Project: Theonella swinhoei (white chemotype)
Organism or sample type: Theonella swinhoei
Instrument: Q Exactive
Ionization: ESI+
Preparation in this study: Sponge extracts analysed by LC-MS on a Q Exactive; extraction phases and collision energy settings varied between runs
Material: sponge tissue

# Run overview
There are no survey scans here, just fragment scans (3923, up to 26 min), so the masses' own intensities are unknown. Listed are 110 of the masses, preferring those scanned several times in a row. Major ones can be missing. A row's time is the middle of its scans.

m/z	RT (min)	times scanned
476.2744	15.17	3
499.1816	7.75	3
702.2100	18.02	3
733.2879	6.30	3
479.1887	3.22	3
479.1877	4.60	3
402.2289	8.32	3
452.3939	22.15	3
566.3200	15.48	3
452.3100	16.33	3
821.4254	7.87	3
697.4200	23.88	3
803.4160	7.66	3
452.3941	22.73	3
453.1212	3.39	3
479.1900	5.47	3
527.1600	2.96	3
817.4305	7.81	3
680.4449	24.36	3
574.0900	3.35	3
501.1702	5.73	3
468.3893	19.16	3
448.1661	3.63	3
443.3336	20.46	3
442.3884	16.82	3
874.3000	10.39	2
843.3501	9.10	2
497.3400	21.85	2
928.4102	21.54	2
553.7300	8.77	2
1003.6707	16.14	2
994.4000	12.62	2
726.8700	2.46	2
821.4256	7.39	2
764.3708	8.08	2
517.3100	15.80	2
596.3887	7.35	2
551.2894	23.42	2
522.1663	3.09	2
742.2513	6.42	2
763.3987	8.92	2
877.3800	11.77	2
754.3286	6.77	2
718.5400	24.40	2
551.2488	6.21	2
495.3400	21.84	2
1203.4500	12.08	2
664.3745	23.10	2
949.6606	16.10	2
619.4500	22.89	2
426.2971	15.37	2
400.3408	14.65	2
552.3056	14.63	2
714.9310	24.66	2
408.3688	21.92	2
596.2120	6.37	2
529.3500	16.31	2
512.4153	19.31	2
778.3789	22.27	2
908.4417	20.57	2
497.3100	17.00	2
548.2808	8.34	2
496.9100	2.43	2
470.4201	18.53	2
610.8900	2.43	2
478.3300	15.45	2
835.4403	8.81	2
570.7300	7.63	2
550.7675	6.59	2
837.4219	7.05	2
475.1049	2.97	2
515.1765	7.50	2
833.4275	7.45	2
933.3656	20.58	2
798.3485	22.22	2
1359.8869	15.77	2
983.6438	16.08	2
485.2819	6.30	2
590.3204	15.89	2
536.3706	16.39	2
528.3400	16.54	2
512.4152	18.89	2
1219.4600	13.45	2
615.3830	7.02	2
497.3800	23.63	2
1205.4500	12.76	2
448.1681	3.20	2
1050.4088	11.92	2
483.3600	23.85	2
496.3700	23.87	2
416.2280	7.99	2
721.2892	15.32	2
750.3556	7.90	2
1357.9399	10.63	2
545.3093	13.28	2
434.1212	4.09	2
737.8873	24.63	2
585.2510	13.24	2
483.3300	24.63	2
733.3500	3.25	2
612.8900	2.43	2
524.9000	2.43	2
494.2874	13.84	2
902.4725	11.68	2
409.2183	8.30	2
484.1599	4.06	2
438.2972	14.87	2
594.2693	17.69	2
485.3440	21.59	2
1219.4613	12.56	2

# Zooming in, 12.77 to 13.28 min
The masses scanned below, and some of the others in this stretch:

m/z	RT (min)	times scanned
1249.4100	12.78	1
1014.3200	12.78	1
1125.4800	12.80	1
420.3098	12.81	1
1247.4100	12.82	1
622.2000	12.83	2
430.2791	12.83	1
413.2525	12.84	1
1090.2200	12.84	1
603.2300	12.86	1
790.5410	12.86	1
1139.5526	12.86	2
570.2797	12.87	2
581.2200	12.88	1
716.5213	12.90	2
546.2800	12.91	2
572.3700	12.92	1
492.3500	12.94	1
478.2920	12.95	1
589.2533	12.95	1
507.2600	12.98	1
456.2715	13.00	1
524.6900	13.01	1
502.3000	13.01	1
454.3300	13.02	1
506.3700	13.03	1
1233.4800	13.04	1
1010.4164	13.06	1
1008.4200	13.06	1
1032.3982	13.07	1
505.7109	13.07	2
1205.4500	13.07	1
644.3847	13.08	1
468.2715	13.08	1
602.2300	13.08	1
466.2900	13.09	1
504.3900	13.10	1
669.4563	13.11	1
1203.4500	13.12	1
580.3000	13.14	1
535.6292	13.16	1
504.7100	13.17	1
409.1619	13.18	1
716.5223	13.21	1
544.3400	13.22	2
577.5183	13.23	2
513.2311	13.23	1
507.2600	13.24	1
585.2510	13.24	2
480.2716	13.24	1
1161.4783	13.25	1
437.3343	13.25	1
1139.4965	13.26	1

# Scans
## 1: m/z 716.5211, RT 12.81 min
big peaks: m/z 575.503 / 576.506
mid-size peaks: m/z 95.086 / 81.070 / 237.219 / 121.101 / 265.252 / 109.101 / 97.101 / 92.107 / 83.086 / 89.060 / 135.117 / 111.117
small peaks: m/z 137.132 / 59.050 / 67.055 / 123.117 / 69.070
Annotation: [M+H]+ of PE 34:2, C39H74NO8P (rule-based lipid annotation).
Fragment ions:
- m/z 81.070 C6H9+
- m/z 83.086 C6H11+
- m/z 95.086 C7H11+
- m/z 97.101 C7H13+
- m/z 109.101 C8H13+
- m/z 111.117 C8H15+
- m/z 121.101 C9H13+
- m/z 135.117 C10H15+

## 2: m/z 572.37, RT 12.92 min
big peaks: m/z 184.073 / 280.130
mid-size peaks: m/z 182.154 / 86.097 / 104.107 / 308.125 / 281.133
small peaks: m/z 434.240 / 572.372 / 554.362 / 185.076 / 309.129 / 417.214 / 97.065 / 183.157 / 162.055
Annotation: Level 3: LPC 22:4 | C30H54NO7P | [M+H]+.
Fragment ions:
- m/z 86.097 C5H12N+
- m/z 104.107 C5H14NO+
- m/z 182.154 C11H20NO+
- m/z 184.073 C5H15NO4P+
- m/z 572.372 precursor

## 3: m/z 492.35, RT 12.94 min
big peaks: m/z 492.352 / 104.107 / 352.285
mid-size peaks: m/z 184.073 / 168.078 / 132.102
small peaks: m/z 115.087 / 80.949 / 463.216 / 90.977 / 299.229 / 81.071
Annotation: By mass alone: 115.087 C5H11N2O+, 104.107 C5H14NO+. Often a marker: 104.107 (choline); isomers are possible.

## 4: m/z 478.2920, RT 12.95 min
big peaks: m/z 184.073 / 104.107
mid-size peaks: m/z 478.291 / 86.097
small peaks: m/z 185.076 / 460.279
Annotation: Level 3: LPC 15:2 | C23H44NO7P | [M+H]+.
Fragment ions:
- m/z 86.097 C5H12N+
- m/z 104.107 C5H14NO+
- m/z 184.073 C5H15NO4P+
- m/z 478.291 precursor

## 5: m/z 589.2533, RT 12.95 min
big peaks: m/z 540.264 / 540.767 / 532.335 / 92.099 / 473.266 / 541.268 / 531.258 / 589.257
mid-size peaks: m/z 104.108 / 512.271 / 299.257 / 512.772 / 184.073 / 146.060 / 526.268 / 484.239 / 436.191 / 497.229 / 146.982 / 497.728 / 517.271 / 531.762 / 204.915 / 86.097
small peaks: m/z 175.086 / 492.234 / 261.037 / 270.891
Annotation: By mass alone: 104.108 C5H14NO+, 86.097 C5H12N+. Often a marker: 104.108 (choline); isomers are possible.

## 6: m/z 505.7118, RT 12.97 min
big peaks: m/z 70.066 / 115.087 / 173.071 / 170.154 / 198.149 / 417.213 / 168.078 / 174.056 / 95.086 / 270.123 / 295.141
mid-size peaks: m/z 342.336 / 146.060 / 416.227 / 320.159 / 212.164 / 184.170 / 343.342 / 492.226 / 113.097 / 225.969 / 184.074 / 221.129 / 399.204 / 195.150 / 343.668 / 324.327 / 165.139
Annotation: By mass alone: 165.139 C10H17N2+, 115.087 C5H11N2O+, 113.097 C7H13O+, 95.086 C7H11+, 70.066 C4H8N+. Often a marker: 70.066 (proline immonium); isomers are possible.

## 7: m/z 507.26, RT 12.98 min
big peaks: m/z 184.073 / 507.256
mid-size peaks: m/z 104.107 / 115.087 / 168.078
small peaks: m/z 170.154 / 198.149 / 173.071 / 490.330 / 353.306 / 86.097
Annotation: By mass alone: 115.087 C5H11N2O+, 104.107 C5H14NO+.

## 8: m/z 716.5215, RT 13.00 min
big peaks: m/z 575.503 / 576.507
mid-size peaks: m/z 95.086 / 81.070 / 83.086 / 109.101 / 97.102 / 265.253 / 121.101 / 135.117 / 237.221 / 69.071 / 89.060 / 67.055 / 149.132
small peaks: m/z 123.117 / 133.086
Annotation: PE 34:2, C39H74NO8P, [M+H]+; phosphatidylethanolamine by its class-specific fragments. Sum composition; the individual chains are not resolved.
Fragment ions:
- m/z 67.055 C5H7+
- m/z 69.071 C5H9+
- m/z 81.070 C6H9+
- m/z 83.086 C6H11+
- m/z 95.086 C7H11+
- m/z 97.102 C7H13+
- m/z 109.101 C8H13+
- m/z 121.101 C9H13+
- m/z 123.117 C9H15+
- m/z 135.117 C10H15+
- m/z 149.132 C11H17+
- m/z 237.221 C16H29O+
- m/z 265.253 C18H33O+
- m/z 575.503 C37H67O4+ (C2H8NO4P lost)

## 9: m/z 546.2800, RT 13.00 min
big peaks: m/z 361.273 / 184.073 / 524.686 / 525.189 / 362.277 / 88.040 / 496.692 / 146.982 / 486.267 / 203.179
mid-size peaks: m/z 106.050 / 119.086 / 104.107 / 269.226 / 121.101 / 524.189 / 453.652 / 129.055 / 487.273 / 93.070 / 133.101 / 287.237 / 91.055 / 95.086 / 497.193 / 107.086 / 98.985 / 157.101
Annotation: By mass alone: 157.101 C12H13+, 133.101 C10H13+, 129.055 C6H9O3+, 121.101 C9H13+, 119.086 C9H11+, 107.086 C8H11+, 106.050 C3H8NO3+, 104.107 C5H14NO+, 95.086 C7H11+, 93.070 C7H9+, 91.055 C7H7+, 88.040 C3H6NO2+. Often a marker: 104.107 (choline); isomers are possible.

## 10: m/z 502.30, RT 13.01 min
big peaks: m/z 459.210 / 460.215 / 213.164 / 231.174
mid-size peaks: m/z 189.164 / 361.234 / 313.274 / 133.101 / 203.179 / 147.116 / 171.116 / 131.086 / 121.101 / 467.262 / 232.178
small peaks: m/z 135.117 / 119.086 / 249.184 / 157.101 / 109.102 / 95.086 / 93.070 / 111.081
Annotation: By mass alone: 131.086 C10H11+, 121.101 C9H13+.

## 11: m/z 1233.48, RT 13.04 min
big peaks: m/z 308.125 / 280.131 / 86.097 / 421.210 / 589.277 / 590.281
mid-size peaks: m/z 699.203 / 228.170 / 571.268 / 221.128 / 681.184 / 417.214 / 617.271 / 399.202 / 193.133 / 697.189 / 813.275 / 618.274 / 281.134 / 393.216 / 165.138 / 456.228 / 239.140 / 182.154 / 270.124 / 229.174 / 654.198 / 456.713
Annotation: By mass alone: 165.138 C10H17N2+, 86.097 C5H12N+. Often a marker: 86.097 (leucine or isoleucine immonium); isomers are possible.

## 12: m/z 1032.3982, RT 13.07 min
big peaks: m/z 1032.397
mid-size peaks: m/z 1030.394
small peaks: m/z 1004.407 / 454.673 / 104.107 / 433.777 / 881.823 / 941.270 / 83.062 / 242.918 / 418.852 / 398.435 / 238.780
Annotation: By mass alone: 104.107 C5H14NO+.

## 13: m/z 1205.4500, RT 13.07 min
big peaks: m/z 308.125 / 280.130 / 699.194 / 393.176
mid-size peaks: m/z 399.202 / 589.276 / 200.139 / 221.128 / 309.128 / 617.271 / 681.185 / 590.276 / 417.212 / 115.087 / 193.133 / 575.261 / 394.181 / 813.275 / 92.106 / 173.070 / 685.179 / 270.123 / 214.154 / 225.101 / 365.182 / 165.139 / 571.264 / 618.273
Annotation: By mass alone: 165.139 C10H17N2+, 115.087 C5H11N2O+.

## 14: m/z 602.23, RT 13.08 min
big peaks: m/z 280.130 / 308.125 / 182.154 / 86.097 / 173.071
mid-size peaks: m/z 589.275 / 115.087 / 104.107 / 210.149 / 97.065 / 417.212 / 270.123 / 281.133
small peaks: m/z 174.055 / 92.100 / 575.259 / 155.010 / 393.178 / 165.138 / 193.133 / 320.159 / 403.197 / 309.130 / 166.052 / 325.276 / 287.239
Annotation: By mass alone: 115.087 C5H11N2O+, 104.107 C5H14NO+, 97.065 C6H9O+, 86.097 C5H12N+. Often a marker: 86.097 (leucine or isoleucine immonium); isomers are possible.

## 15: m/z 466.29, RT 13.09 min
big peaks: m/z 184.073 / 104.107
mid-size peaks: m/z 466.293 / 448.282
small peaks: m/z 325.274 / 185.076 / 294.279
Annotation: lysophosphatidylcholine; LPC 14:1; C22H44NO7P; [M+H]+.
Fragment ions:
- m/z 104.107 C5H14NO+
- m/z 184.073 C5H15NO4P+
- m/z 325.274 C20H37O3+ (C2H8NO4P lost)
- m/z 448.282 C22H43NO6P+ (H2O lost)
- m/z 466.293 precursor

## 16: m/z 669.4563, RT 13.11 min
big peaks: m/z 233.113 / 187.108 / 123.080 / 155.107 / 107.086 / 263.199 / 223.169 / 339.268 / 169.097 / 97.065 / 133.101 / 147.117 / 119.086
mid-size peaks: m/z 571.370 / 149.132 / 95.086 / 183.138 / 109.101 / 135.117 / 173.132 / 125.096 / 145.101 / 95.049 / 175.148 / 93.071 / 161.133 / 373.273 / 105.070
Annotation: By mass alone: 161.133 C12H17+, 135.117 C10H15+, 133.101 C10H13+, 123.080 C8H11O+, 119.086 C9H11+, 109.101 C8H13+, 107.086 C8H11+, 105.070 C8H9+, 97.065 C6H9O+, 95.086 C7H11+, 95.049 C6H7O+, 93.071 C7H9+.

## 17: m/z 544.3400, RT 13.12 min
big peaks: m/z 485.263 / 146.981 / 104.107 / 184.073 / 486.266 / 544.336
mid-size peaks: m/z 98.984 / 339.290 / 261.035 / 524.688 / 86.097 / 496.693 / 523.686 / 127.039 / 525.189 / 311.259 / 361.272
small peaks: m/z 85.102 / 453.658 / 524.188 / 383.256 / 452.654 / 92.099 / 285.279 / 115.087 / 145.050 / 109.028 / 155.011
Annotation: By mass alone: 127.039 C6H7O3+, 104.107 C5H14NO+, 86.097 C5H12N+. Often a marker: 104.107 (choline); isomers are possible.

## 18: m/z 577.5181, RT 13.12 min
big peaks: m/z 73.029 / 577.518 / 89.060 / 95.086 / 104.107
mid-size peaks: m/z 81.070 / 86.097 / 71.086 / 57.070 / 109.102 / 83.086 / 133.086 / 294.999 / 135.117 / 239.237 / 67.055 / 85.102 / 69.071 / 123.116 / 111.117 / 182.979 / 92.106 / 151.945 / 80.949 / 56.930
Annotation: By mass alone: 135.117 C10H15+, 111.117 C8H15+, 109.102 C8H13+, 104.107 C5H14NO+, 95.086 C7H11+, 89.060 C4H9O2+, 86.097 C5H12N+, 85.102 C6H13+, 83.086 C6H11+, 81.070 C6H9+, 73.029 C3H5O2+, 71.086 C5H11+, 69.071 C5H9+, 67.055 C5H7+, 57.070 C4H9+. Often a marker: 104.107 (choline), 89.060 (polyethylene glycol unit); isomers are possible.

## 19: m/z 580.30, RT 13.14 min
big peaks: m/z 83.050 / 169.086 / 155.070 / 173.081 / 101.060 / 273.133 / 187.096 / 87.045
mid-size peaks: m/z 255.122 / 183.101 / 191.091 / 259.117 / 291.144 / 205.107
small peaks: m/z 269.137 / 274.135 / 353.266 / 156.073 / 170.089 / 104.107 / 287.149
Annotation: By mass alone: 101.060 C5H9O2+, 87.045 C4H7O2+, 83.050 C5H7O+.

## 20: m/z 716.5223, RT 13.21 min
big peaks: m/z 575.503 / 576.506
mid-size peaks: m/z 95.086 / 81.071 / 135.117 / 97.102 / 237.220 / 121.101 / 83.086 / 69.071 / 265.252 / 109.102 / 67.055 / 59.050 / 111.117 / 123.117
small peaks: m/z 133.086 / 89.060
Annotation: phosphatidylethanolamine; PE 34:2; C39H74NO8P; [M+H]+.
Fragment ions:
- m/z 59.050 C3H7O+
- m/z 67.055 C5H7+
- m/z 69.071 C5H9+
- m/z 81.071 C6H9+
- m/z 83.086 C6H11+
- m/z 95.086 C7H11+
- m/z 97.102 C7H13+
- m/z 109.102 C8H13+
- m/z 111.117 C8H15+
- m/z 121.101 C9H13+
- m/z 123.117 C9H15+
- m/z 135.117 C10H15+
- m/z 265.252 C18H33O+
- m/z 575.503 C37H67O4+ (C2H8NO4P lost)

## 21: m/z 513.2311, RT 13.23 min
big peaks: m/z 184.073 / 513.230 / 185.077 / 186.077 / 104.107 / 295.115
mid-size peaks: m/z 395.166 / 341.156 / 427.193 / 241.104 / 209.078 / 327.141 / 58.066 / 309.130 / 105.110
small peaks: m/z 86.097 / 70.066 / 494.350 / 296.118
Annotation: By mass alone: 104.107 C5H14NO+, 58.066 C3H8N+. Often a marker: 104.107 (choline); isomers are possible.

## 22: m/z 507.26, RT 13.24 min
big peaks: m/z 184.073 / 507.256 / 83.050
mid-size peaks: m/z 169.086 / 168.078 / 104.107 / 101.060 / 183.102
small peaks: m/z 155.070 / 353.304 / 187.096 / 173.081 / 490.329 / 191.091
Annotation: By mass alone: 104.107 C5H14NO+, 101.060 C5H9O2+, 83.050 C5H7O+.

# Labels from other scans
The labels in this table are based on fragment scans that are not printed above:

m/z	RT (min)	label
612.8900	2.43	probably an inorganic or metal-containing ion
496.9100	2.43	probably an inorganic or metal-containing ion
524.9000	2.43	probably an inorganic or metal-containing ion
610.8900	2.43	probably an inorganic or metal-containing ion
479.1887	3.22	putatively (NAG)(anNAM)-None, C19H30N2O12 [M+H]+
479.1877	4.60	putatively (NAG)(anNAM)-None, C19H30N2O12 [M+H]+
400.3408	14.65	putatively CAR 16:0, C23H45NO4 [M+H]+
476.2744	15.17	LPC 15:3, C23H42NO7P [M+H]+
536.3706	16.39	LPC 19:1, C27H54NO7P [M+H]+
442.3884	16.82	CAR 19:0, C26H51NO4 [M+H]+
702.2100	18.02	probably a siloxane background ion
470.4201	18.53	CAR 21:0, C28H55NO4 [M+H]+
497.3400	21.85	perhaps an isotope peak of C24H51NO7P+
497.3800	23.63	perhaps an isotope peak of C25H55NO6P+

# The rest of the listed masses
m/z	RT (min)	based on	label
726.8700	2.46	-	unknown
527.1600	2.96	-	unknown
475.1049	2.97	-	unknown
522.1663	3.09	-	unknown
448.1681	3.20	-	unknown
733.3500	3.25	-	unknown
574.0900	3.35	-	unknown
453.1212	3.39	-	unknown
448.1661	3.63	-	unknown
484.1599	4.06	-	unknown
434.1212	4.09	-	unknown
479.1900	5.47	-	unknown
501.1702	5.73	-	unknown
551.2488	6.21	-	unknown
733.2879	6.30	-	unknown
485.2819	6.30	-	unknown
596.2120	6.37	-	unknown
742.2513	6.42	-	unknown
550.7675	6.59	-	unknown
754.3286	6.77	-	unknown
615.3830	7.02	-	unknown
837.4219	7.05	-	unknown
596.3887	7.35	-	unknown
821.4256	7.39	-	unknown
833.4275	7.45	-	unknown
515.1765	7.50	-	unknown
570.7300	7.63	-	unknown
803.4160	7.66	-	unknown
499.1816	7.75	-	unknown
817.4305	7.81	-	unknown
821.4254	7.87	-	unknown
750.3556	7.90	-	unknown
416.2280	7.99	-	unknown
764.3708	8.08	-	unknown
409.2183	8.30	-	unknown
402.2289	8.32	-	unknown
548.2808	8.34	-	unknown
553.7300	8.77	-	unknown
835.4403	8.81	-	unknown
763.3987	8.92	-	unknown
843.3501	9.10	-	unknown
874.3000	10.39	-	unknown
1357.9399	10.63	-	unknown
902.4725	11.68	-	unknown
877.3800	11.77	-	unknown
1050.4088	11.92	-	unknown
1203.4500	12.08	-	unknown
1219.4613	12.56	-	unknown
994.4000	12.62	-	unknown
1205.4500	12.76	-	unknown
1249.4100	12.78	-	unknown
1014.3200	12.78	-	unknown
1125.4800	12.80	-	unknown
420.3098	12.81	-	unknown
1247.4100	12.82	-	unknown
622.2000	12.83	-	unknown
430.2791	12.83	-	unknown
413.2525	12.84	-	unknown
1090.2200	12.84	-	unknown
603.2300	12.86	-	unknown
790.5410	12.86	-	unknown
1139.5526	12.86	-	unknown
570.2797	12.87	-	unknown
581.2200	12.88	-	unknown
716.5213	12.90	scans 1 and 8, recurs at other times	PE 34:2, C39H74NO8P [M+H]+ (perhaps background, or a peak's tail)
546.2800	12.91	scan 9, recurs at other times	unknown (perhaps background, or a peak's tail)
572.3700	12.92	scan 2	LPC 22:4, C30H54NO7P [M+H]+
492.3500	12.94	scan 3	unknown
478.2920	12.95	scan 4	LPC 15:2, C23H44NO7P [M+H]+
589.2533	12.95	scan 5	unknown
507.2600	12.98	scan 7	unknown
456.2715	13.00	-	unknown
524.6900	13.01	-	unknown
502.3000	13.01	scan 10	unknown
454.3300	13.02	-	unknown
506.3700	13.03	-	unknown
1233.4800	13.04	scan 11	unknown
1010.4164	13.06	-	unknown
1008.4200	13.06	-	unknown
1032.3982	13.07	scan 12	unknown
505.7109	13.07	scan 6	unknown
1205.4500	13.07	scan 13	unknown
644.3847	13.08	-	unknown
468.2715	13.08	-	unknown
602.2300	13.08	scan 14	unknown
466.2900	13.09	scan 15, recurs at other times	LPC 14:1, C22H44NO7P [M+H]+ (perhaps background, or a peak's tail)
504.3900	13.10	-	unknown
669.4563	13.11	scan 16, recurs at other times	unknown (perhaps background, or a peak's tail)
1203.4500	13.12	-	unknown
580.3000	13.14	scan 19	unknown
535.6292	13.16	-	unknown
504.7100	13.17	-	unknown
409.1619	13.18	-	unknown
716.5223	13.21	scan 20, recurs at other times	PE 34:2, C39H74NO8P [M+H]+ (perhaps background, or a peak's tail)
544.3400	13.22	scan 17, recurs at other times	unknown (perhaps background, or a peak's tail)
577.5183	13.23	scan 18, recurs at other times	unknown (perhaps background, or a peak's tail)
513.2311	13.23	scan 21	unknown
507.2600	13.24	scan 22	unknown
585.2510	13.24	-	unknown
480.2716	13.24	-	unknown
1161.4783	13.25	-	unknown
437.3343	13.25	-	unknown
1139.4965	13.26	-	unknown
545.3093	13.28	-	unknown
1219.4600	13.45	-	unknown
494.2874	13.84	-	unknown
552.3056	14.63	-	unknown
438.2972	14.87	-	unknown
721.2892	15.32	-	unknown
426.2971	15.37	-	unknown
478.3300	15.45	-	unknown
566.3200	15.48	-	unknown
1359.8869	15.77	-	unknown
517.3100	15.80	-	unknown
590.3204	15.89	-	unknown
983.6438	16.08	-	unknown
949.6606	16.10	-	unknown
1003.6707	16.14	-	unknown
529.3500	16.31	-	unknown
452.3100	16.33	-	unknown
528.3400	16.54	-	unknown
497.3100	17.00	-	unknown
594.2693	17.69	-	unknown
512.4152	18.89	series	probably a PEG-type polymer or detergent, one of a series with steps of C2H4O
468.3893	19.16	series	probably a PEG-type polymer or detergent, one of a series with steps of C2H4O
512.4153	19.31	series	probably a PEG-type polymer or detergent, one of a series with steps of C2H4O
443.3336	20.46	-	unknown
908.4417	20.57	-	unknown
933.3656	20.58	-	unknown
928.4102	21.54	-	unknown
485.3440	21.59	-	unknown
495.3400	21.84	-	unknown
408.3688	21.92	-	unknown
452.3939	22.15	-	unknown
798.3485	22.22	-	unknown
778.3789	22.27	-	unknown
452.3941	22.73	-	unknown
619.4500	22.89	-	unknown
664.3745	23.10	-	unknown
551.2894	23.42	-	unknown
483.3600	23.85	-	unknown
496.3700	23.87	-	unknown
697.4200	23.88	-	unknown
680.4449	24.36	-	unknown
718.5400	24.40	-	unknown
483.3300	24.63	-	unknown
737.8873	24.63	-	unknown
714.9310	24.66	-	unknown